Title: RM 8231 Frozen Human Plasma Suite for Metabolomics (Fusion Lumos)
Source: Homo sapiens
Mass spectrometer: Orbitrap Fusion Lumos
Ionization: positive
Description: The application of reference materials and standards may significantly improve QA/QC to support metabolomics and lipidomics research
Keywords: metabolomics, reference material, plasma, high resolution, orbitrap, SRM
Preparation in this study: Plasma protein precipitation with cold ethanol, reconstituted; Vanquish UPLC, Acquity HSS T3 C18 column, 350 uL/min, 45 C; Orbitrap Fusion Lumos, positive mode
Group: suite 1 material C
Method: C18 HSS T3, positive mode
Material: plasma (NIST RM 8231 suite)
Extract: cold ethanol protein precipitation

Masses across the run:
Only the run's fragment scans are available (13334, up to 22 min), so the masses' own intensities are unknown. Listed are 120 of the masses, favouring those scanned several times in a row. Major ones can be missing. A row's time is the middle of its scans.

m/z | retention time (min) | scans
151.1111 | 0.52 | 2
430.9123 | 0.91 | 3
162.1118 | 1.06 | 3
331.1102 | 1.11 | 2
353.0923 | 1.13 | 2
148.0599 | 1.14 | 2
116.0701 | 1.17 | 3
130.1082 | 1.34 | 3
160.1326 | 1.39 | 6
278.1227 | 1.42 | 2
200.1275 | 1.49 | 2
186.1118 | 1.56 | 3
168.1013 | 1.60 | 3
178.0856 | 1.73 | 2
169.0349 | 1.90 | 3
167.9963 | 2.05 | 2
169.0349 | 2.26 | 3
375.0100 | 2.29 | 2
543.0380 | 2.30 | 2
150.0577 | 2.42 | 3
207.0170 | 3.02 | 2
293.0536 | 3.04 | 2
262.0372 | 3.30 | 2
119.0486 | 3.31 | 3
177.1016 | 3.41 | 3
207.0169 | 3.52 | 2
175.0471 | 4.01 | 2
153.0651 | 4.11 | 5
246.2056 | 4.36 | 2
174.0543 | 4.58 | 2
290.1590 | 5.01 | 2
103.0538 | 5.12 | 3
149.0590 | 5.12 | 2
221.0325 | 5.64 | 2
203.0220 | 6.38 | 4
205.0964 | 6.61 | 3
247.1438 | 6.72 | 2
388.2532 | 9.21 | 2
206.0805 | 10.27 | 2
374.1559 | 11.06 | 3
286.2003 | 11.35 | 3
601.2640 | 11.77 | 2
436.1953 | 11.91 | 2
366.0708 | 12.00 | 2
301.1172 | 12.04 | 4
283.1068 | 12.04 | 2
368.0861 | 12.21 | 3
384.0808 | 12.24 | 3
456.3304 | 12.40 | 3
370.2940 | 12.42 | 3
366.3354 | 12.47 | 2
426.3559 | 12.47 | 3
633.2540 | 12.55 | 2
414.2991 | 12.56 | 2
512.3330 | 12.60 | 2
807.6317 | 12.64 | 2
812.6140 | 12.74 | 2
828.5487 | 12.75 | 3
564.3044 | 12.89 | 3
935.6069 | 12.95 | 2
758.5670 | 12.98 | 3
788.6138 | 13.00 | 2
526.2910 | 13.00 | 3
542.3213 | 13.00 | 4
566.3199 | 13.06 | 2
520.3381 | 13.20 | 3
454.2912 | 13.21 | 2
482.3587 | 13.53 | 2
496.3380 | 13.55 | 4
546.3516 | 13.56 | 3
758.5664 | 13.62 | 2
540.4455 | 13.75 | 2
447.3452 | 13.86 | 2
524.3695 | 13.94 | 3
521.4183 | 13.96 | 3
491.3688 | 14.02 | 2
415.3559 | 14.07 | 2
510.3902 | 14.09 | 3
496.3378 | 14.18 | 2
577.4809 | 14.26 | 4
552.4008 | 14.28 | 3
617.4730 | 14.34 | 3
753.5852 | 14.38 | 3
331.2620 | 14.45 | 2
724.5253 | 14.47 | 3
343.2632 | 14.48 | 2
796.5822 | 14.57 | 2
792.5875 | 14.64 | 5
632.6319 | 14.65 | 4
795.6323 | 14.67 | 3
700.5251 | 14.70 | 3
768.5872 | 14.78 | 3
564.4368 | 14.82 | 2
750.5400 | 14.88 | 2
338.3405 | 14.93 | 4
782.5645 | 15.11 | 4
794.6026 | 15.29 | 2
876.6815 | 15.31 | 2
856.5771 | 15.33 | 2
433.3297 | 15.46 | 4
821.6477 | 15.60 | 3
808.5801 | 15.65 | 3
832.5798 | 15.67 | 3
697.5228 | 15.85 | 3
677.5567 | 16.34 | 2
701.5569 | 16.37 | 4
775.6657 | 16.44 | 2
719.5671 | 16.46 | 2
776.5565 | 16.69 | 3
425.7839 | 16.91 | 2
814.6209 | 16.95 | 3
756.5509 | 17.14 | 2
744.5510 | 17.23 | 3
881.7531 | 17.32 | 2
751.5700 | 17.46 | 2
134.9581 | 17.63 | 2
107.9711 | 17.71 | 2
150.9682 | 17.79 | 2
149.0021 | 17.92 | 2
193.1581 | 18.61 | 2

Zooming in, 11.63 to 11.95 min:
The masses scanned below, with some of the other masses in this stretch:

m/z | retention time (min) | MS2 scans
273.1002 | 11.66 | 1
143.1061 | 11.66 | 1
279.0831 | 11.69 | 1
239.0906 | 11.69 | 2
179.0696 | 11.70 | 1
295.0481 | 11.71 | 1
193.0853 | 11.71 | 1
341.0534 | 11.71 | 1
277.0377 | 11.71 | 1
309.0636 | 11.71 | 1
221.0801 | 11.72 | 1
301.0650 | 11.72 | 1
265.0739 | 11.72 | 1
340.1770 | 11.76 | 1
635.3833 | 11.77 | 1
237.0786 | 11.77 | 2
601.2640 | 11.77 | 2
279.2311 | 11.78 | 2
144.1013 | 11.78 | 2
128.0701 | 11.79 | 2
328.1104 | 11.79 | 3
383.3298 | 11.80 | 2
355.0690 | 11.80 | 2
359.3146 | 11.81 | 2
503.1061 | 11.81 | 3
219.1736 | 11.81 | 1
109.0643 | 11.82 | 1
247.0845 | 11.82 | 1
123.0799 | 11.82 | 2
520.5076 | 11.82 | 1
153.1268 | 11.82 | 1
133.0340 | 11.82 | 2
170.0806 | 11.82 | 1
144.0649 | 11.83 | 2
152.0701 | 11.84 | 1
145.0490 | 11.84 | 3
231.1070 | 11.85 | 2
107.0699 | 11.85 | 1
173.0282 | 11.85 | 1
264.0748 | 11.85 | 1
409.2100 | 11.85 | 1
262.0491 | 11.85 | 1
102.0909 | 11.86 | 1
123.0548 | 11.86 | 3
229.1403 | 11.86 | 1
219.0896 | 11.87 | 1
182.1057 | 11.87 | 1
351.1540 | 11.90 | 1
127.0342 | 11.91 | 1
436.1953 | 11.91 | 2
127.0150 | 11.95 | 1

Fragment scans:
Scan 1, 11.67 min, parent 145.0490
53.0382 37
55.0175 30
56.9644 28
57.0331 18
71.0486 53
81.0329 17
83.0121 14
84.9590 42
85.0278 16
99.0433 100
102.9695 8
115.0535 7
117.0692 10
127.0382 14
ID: Composition C6H9O4+; not identified further.
Peaks:
53.0382 C4H5+ (loss of C2H4O4)
55.0175 C3H3O+ (loss of C3H6O3)
57.0331 C3H5O+ (loss of C3H4O3)
71.0486 C4H7O+ (loss of C2H2O3)
81.0329 C5H5O+ (loss of CH2O2 + H2O)
83.0121 C4H3O2+ (loss of C2H6O2)
85.0278 C4H5O2+ (loss of C2H4O2)
99.0433 C5H7O2+ (loss of CH2O2)
127.0382 C6H7O3+ (loss of H2O)

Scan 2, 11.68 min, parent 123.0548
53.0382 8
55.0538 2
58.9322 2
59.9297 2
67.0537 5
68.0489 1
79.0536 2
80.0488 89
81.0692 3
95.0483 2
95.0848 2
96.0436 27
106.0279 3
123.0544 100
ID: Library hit: Nicotinamide; C6H6N2O; [M+H]+; NC(=O)c1cccnc1.
Peaks:
53.0382 C4H5+ (loss of C2H2N2O)
68.0489 C4H6N+ (loss of C2HNO)
80.0488 C5H6N+ (loss of HNCO)
96.0436 C5H6NO+ (loss of HCN)
106.0279 C6H4NO+ (loss of NH3)
123.0544 C6H7N2O+ precursor

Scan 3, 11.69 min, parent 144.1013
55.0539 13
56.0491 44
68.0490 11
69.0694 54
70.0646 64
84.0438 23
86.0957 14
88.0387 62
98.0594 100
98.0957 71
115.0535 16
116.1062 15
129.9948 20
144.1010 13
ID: Composition C7H14NO2+; not identified further.
Peaks:
55.0539 C4H7+ (loss of C3H7NO2)
56.0491 C3H6N+ (loss of C4H8O2)
68.0490 C4H6N+ (loss of C3H8O2)
69.0694 C5H9+ (loss of C2H5NO2)
70.0646 C4H8N+ (loss of C3H6O2)
84.0438 C4H6NO+ (loss of C3H8O)
86.0957 C5H12N+ (loss of C2H2O2)
88.0387 C3H6NO2+ (loss of C4H8)
98.0594 C5H8NO+ (loss of C2H6O)
98.0957 C6H12N+ (loss of CH2O2)
116.1062 C6H14NO+ (loss of CO)
144.1010 C7H14NO2+ precursor

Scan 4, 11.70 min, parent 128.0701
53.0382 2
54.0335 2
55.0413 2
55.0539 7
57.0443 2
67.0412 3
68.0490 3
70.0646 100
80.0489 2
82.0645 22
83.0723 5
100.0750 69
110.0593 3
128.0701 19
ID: Composition C6H10NO2+; not identified further.
Peaks:
55.0539 C4H7+ (loss of C2H3NO2)
70.0646 C4H8N+ (loss of C2H2O2)
82.0645 C5H8N+ (loss of CH2O2)
100.0750 C5H10NO+ (loss of CO)
128.0701 C6H10NO2+ precursor

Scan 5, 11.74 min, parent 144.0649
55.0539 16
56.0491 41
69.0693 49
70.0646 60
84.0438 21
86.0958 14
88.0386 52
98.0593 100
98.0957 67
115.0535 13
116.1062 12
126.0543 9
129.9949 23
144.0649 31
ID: Composition C6H10NO3+; not identified further.
Peaks:
55.0539 C4H7+ (loss of C2H3NO3)
56.0491 C3H6N+ (loss of C3H4O3)
69.0693 C5H9+ (loss of CHNO3)
70.0646 C4H8N+ (loss of C2H2O3)
84.0438 C4H6NO+ (loss of C2H4O2)
88.0386 C3H6NO2+ (loss of C3H4O)
98.0593 C5H8NO+ (loss of CH2O2)
126.0543 C6H8NO2+ (loss of H2O)
144.0649 C6H10NO3+ precursor

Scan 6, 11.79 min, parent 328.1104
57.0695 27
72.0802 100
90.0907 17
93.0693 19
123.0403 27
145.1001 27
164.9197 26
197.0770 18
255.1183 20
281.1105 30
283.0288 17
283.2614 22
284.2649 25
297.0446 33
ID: By mass alone: 145.1001 C11H13+, 93.0693 C7H9+, 90.0907 C4H12NO+, 72.0802 C4H10N+, 57.0695 C4H9+. No confident formula. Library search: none.

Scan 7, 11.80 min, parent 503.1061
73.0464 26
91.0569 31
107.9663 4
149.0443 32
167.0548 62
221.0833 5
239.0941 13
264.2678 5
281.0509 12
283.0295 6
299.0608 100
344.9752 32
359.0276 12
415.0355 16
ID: By mass alone: 167.0548 C6H7N4O2+, 149.0443 C6H5N4O+. No confident formula. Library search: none.

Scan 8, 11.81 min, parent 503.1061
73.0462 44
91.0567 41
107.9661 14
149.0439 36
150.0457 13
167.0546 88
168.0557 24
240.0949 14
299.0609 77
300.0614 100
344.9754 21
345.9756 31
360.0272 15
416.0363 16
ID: Likely siloxane background ion.

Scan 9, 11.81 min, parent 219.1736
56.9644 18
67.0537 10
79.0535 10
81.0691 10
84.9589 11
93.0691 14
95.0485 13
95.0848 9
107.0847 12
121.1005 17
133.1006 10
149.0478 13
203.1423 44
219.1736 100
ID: Composition C15H23O+; not identified further.
Possible structures for C15H24O2 [M+H-H2O]+ (probability):
3,5-Di-tert-butyl-4-hydroxybenzyl alcohol, CC(C)(C)c1cc(CO)cc(C(C)(C)C)c1O 0.28
other 0.72
Peaks:
67.0537 C5H7+
79.0535 C6H7+
81.0691 C6H9+
93.0691 C7H9+
95.0485 C6H7O+
95.0848 C7H11+
107.0847 C8H11+
121.1005 C9H13+ (loss of C6H10O)
133.1006 C10H13+ (loss of C5H10O)
203.1423 C14H19O+ (loss of CH4)
219.1736 C15H23O+ precursor

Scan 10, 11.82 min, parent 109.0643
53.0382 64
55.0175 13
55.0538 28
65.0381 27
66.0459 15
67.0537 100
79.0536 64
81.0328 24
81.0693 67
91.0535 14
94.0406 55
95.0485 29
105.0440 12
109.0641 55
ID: Composition C7H9O+; not identified further.
Peaks:
53.0382 C4H5+ (loss of C3H4O)
55.0175 C3H3O+ (loss of C4H6)
55.0538 C4H7+ (loss of C3H2O)
65.0381 C5H5+ (loss of C2H4O)
67.0537 C5H7+ (loss of C2H2O)
79.0536 C6H7+ (loss of CH2O)
81.0328 C5H5O+ (loss of C2H4)
81.0693 C6H9+ (loss of CO)
91.0535 C7H7+ (loss of H2O)
94.0406 C6H6O+•
95.0485 C6H7O+ (loss of CH2)
109.0641 C7H9O+ precursor

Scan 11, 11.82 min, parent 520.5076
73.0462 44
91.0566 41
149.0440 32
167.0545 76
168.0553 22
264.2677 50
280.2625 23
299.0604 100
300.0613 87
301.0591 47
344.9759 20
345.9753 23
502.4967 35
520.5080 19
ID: Level 3: Cer 18:1;O2/16:0 | C34H67NO3 | [M+H-H2O]+.
Peaks:
264.2677 C18H34N+
280.2625 C18H34NO+
520.5080 C34H66NO2+ precursor

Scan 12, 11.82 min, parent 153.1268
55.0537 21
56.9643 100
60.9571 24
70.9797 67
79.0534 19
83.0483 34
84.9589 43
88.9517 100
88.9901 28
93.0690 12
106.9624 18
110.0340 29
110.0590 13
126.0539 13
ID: Ion C10H17O+, likely [M+H]+ of C10H16O; structure open. Much of the strong signal is not assigned to this ion.

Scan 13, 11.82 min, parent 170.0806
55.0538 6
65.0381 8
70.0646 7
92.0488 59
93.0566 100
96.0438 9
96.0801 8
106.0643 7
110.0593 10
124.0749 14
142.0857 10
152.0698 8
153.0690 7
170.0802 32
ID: Ion C8H12NO3+, likely [M+H]+ of C8H11NO3; structure open.
Possible structures for C8H11NO3 [M+H]+ (probability):
pyridoxine, Cc1ncc(CO)c(CO)c1O 0.12
2-hydroxy-1-[1-(2-hydroxyethyl)pyrrol-2-yl]ethanone, O=C(CO)c1cccn1CCO 0.06
7-(hydroxymethyl)-2,3-dihydro-1H-pyrrolizine-1,2-diol, OCc1ccn2c1C(O)C(O)C2 0.04
other 0.78
Peaks:
55.0538 C4H7+
65.0381 C5H5+
70.0646 C4H8N+
92.0488 C6H6N+ (loss of C2H6O3)
93.0566 C6H7N+•
96.0438 C5H6NO+ (loss of C3H6O2)
96.0801 C6H10N+ (loss of C2H2O3)
106.0643 C7H8N+ (loss of CH2O2 + H2O)
110.0593 C6H8NO+ (loss of C2H4O2)
124.0749 C7H10NO+ (loss of CH2O2)
142.0857 C7H12NO2+ (loss of CO)
152.0698 C8H10NO2+ (loss of H2O)
170.0802 C8H12NO3+ precursor

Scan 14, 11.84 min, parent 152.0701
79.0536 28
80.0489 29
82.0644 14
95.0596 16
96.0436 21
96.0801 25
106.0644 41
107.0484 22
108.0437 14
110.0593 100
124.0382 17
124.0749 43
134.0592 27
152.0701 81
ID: Composition C8H10NO2+; not identified further.
Peaks:
79.0536 C6H7+ (loss of C2H3NO2)
80.0489 C5H6N+ (loss of C3H4O2)
82.0644 C5H8N+ (loss of C3H2O2)
96.0436 C5H6NO+ (loss of C3H4O)
96.0801 C6H10N+ (loss of C2O2)
106.0644 C7H8N+ (loss of CH2O2)
107.0484 C7H7O+ (loss of CH3NO)
108.0437 C6H6NO+ (loss of C2H4O)
110.0593 C6H8NO+ (loss of C2H2O)
124.0382 C6H6NO2+ (loss of C2H4)
124.0749 C7H10NO+ (loss of CO)
134.0592 C8H8NO+ (loss of H2O)
152.0701 C8H10NO2+ precursor

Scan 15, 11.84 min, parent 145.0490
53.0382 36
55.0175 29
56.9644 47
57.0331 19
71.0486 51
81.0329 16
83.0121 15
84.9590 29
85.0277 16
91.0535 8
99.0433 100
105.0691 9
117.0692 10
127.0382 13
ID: Composition C6H9O4+; not identified further.
Peaks:
53.0382 C4H5+ (loss of C2H4O4)
55.0175 C3H3O+ (loss of C3H6O3)
57.0331 C3H5O+ (loss of C3H4O3)
71.0486 C4H7O+ (loss of C2H2O3)
81.0329 C5H5O+ (loss of CH2O2 + H2O)
83.0121 C4H3O2+ (loss of C2H6O2)
85.0277 C4H5O2+ (loss of C2H4O2)
99.0433 C5H7O2+ (loss of CH2O2)
127.0382 C6H7O3+ (loss of H2O)

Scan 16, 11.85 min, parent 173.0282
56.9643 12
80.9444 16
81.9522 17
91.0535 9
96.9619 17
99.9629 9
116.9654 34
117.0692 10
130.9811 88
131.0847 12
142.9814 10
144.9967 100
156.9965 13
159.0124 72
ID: Likely inorganic or metal-containing ion. This scan alone may not settle the call.

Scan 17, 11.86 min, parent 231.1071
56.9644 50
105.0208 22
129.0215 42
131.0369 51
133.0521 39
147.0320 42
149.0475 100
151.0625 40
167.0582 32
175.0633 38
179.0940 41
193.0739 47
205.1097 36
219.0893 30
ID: No confident formula. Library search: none.

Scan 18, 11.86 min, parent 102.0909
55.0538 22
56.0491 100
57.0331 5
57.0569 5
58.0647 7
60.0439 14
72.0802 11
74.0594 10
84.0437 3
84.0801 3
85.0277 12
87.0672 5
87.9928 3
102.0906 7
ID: Composition C5H12NO+; not identified further.
Peaks:
55.0538 C4H7+ (loss of CH5NO)
56.0491 C3H6N+ (loss of C2H6O)
57.0331 C3H5O+ (loss of C2H7N)
58.0647 C3H8N+ (loss of C2H4O)
60.0439 C2H6NO+ (loss of C3H6)
72.0802 C4H10N+ (loss of CH2O)
74.0594 C3H8NO+ (loss of C2H4)
102.0906 C5H12NO+ precursor

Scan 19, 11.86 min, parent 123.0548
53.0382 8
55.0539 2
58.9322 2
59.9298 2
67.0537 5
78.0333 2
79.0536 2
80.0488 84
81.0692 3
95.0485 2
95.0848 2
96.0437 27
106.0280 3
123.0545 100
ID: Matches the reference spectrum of Nicotinamide. Formula C6H6N2O, ion [M+H]+, structure NC(=O)c1cccnc1.
Peaks:
53.0382 C4H5+ (loss of C2H2N2O)
78.0333 C5H4N+ (loss of CH3NO)
80.0488 C5H6N+ (loss of HNCO)
96.0437 C5H6NO+ (loss of HCN)
106.0280 C6H4NO+ (loss of NH3)
123.0545 C6H7N2O+ precursor

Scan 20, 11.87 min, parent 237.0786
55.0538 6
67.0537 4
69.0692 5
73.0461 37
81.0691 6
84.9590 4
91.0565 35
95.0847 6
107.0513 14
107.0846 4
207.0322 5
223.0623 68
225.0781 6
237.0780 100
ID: Likely siloxane background ion.

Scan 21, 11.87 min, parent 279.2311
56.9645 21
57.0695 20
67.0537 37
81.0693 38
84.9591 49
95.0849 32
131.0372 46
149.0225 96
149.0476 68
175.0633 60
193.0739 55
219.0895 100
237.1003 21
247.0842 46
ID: Ion formula probably C18H31O2+. This scan alone may not settle the call. Much of the strong signal is not assigned to this ion.

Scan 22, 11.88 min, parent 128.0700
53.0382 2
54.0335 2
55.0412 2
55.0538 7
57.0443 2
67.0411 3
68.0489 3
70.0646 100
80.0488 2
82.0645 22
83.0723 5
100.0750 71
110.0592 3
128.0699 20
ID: Composition C6H10NO2+; not identified further.
Peaks:
55.0538 C4H7+ (loss of C2H3NO2)
70.0646 C4H8N+ (loss of C2H2O2)
82.0645 C5H8N+ (loss of CH2O2)
100.0750 C5H10NO+ (loss of CO)
128.0699 C6H10NO2+ precursor

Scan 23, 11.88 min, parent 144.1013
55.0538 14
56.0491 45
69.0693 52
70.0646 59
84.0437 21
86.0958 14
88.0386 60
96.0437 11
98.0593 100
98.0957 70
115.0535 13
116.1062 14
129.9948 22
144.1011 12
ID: Composition C7H14NO2+; not identified further.
Peaks:
55.0538 C4H7+ (loss of C3H7NO2)
56.0491 C3H6N+ (loss of C4H8O2)
69.0693 C5H9+ (loss of C2H5NO2)
70.0646 C4H8N+ (loss of C3H6O2)
84.0437 C4H6NO+ (loss of C3H8O)
86.0958 C5H12N+ (loss of C2H2O2)
88.0386 C3H6NO2+ (loss of C4H8)
96.0437 C5H6NO+
98.0593 C5H8NO+ (loss of C2H6O)
98.0957 C6H12N+ (loss of CH2O2)
116.1062 C6H14NO+ (loss of CO)
144.1011 C7H14NO2+ precursor

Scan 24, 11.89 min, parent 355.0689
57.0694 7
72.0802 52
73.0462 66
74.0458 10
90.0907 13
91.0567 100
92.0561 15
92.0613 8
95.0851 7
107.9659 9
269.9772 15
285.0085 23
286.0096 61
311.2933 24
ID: Likely metal adduct ion. This scan alone may not settle the call.

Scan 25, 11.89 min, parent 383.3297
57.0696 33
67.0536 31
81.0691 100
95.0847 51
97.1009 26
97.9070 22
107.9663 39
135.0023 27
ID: Ion formula probably C27H43O+.
Possible structures (probability):
3,5-cholestadien-7-one, CC(C)CCCC(C)C1CCC2C3C(=O)C=C4C=CCCC4(C)C3CCC12C as [M+H]+ 0.43
CC(C)CCCC(C)C1CCC2C3C(O)C4OC45CC(O)CCC5(C)C3CCC12C as [M+H-2H2O]+ 0.04
other 0.53
Peaks:
57.0696 C4H9+
67.0536 C5H7+
81.0691 C6H9+
95.0847 C7H11+
97.1009 C7H13+

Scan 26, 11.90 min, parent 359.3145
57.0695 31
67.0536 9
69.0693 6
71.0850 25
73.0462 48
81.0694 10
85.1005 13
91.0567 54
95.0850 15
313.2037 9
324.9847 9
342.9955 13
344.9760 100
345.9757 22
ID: Composition C21H43O4+; not identified further. Much of the strong signal is not assigned to this ion.

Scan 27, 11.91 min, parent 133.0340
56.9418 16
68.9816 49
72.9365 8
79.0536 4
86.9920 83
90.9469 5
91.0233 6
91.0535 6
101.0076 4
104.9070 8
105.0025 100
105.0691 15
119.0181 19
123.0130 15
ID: Probably not a sample metabolite as such: magnesium adduct ion, MgC3H9O4+.

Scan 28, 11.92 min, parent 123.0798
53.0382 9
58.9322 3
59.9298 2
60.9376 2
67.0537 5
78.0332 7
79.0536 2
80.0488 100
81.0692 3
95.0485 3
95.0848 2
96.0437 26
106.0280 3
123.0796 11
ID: Ion formula probably C8H11O+. Another ion of the same compound would help confirm this. Much of the strong signal is not assigned to this ion.

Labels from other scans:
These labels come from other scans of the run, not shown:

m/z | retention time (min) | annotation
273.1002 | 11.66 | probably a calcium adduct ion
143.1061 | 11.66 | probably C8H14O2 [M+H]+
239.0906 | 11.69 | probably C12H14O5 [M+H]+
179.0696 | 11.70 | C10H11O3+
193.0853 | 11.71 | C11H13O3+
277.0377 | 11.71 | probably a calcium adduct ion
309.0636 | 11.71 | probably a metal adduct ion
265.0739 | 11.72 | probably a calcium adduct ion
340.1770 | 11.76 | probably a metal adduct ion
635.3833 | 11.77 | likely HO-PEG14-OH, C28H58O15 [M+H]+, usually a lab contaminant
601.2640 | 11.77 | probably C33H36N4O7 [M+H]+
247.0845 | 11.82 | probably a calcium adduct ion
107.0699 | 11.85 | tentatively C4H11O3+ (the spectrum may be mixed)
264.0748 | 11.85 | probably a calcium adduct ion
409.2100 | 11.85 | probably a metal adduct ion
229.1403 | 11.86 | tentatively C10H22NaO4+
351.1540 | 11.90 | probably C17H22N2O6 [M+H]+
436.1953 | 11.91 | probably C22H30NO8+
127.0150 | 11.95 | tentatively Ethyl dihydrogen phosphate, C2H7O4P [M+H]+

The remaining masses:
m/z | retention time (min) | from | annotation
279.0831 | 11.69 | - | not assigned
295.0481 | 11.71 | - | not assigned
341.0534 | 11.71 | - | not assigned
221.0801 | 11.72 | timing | probably [M+H-H2O]+ of the molecule that gives 239.0906 (C12H14O5)
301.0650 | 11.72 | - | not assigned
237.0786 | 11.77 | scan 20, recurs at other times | probably a siloxane background ion (perhaps background, or a peak's tail)
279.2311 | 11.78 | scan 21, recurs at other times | tentatively C18H31O2+ (the spectrum may be mixed) (perhaps background, or a peak's tail)
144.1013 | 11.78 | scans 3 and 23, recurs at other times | C7H14NO2+ (perhaps background, or a peak's tail)
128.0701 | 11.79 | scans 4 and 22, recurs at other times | C6H10NO2+ (perhaps background, or a peak's tail)
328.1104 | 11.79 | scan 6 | not assigned
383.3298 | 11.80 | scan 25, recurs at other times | tentatively C27H43O+ (perhaps background, or a peak's tail)
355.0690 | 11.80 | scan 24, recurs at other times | probably a metal adduct ion (perhaps background, or a peak's tail)
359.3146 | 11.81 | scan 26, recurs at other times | probably C21H43O4+ (the spectrum may be mixed) (perhaps background, or a peak's tail)
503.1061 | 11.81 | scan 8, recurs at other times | probably a siloxane background ion (perhaps background, or a peak's tail)
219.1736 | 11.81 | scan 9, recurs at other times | C15H23O+ (perhaps background, or a peak's tail)
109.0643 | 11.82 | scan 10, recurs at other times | C7H9O+ (perhaps background, or a peak's tail)
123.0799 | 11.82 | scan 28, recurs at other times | tentatively C8H11O+ (the spectrum may be mixed) (perhaps background, or a peak's tail)
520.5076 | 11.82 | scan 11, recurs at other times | Cer 18:1;O2/16:0, C34H67NO3 [M+H-H2O]+ (perhaps background, or a peak's tail)
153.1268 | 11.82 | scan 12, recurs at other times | probably C10H16O [M+H]+ (the spectrum may be mixed) (perhaps background, or a peak's tail)
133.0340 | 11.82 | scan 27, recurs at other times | probably a magnesium adduct ion (perhaps background, or a peak's tail)
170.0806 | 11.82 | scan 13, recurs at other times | probably C8H11NO3 [M+H]+ (perhaps background, or a peak's tail)
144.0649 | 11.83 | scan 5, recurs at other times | C6H10NO3+ (perhaps background, or a peak's tail)
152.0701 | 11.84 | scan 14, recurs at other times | C8H10NO2+ (perhaps background, or a peak's tail)
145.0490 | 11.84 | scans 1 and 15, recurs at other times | C6H9O4+ (perhaps background, or a peak's tail)
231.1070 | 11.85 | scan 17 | not assigned
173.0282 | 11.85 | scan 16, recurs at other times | probably an inorganic or metal-containing ion (perhaps background, or a peak's tail)
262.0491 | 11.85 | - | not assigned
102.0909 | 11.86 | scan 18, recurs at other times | C5H12NO+ (perhaps background, or a peak's tail)
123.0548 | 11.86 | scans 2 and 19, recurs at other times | putatively Nicotinamide, C6H6N2O [M+H]+ (perhaps background, or a peak's tail)
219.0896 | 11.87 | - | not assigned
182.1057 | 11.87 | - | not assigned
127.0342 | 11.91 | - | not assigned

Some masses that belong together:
- At 11.69 min, 2 masses probably come from one molecule, C12H14O5: 239.0906 [M+H]+ and 221.0801 [M+H-H2O]+.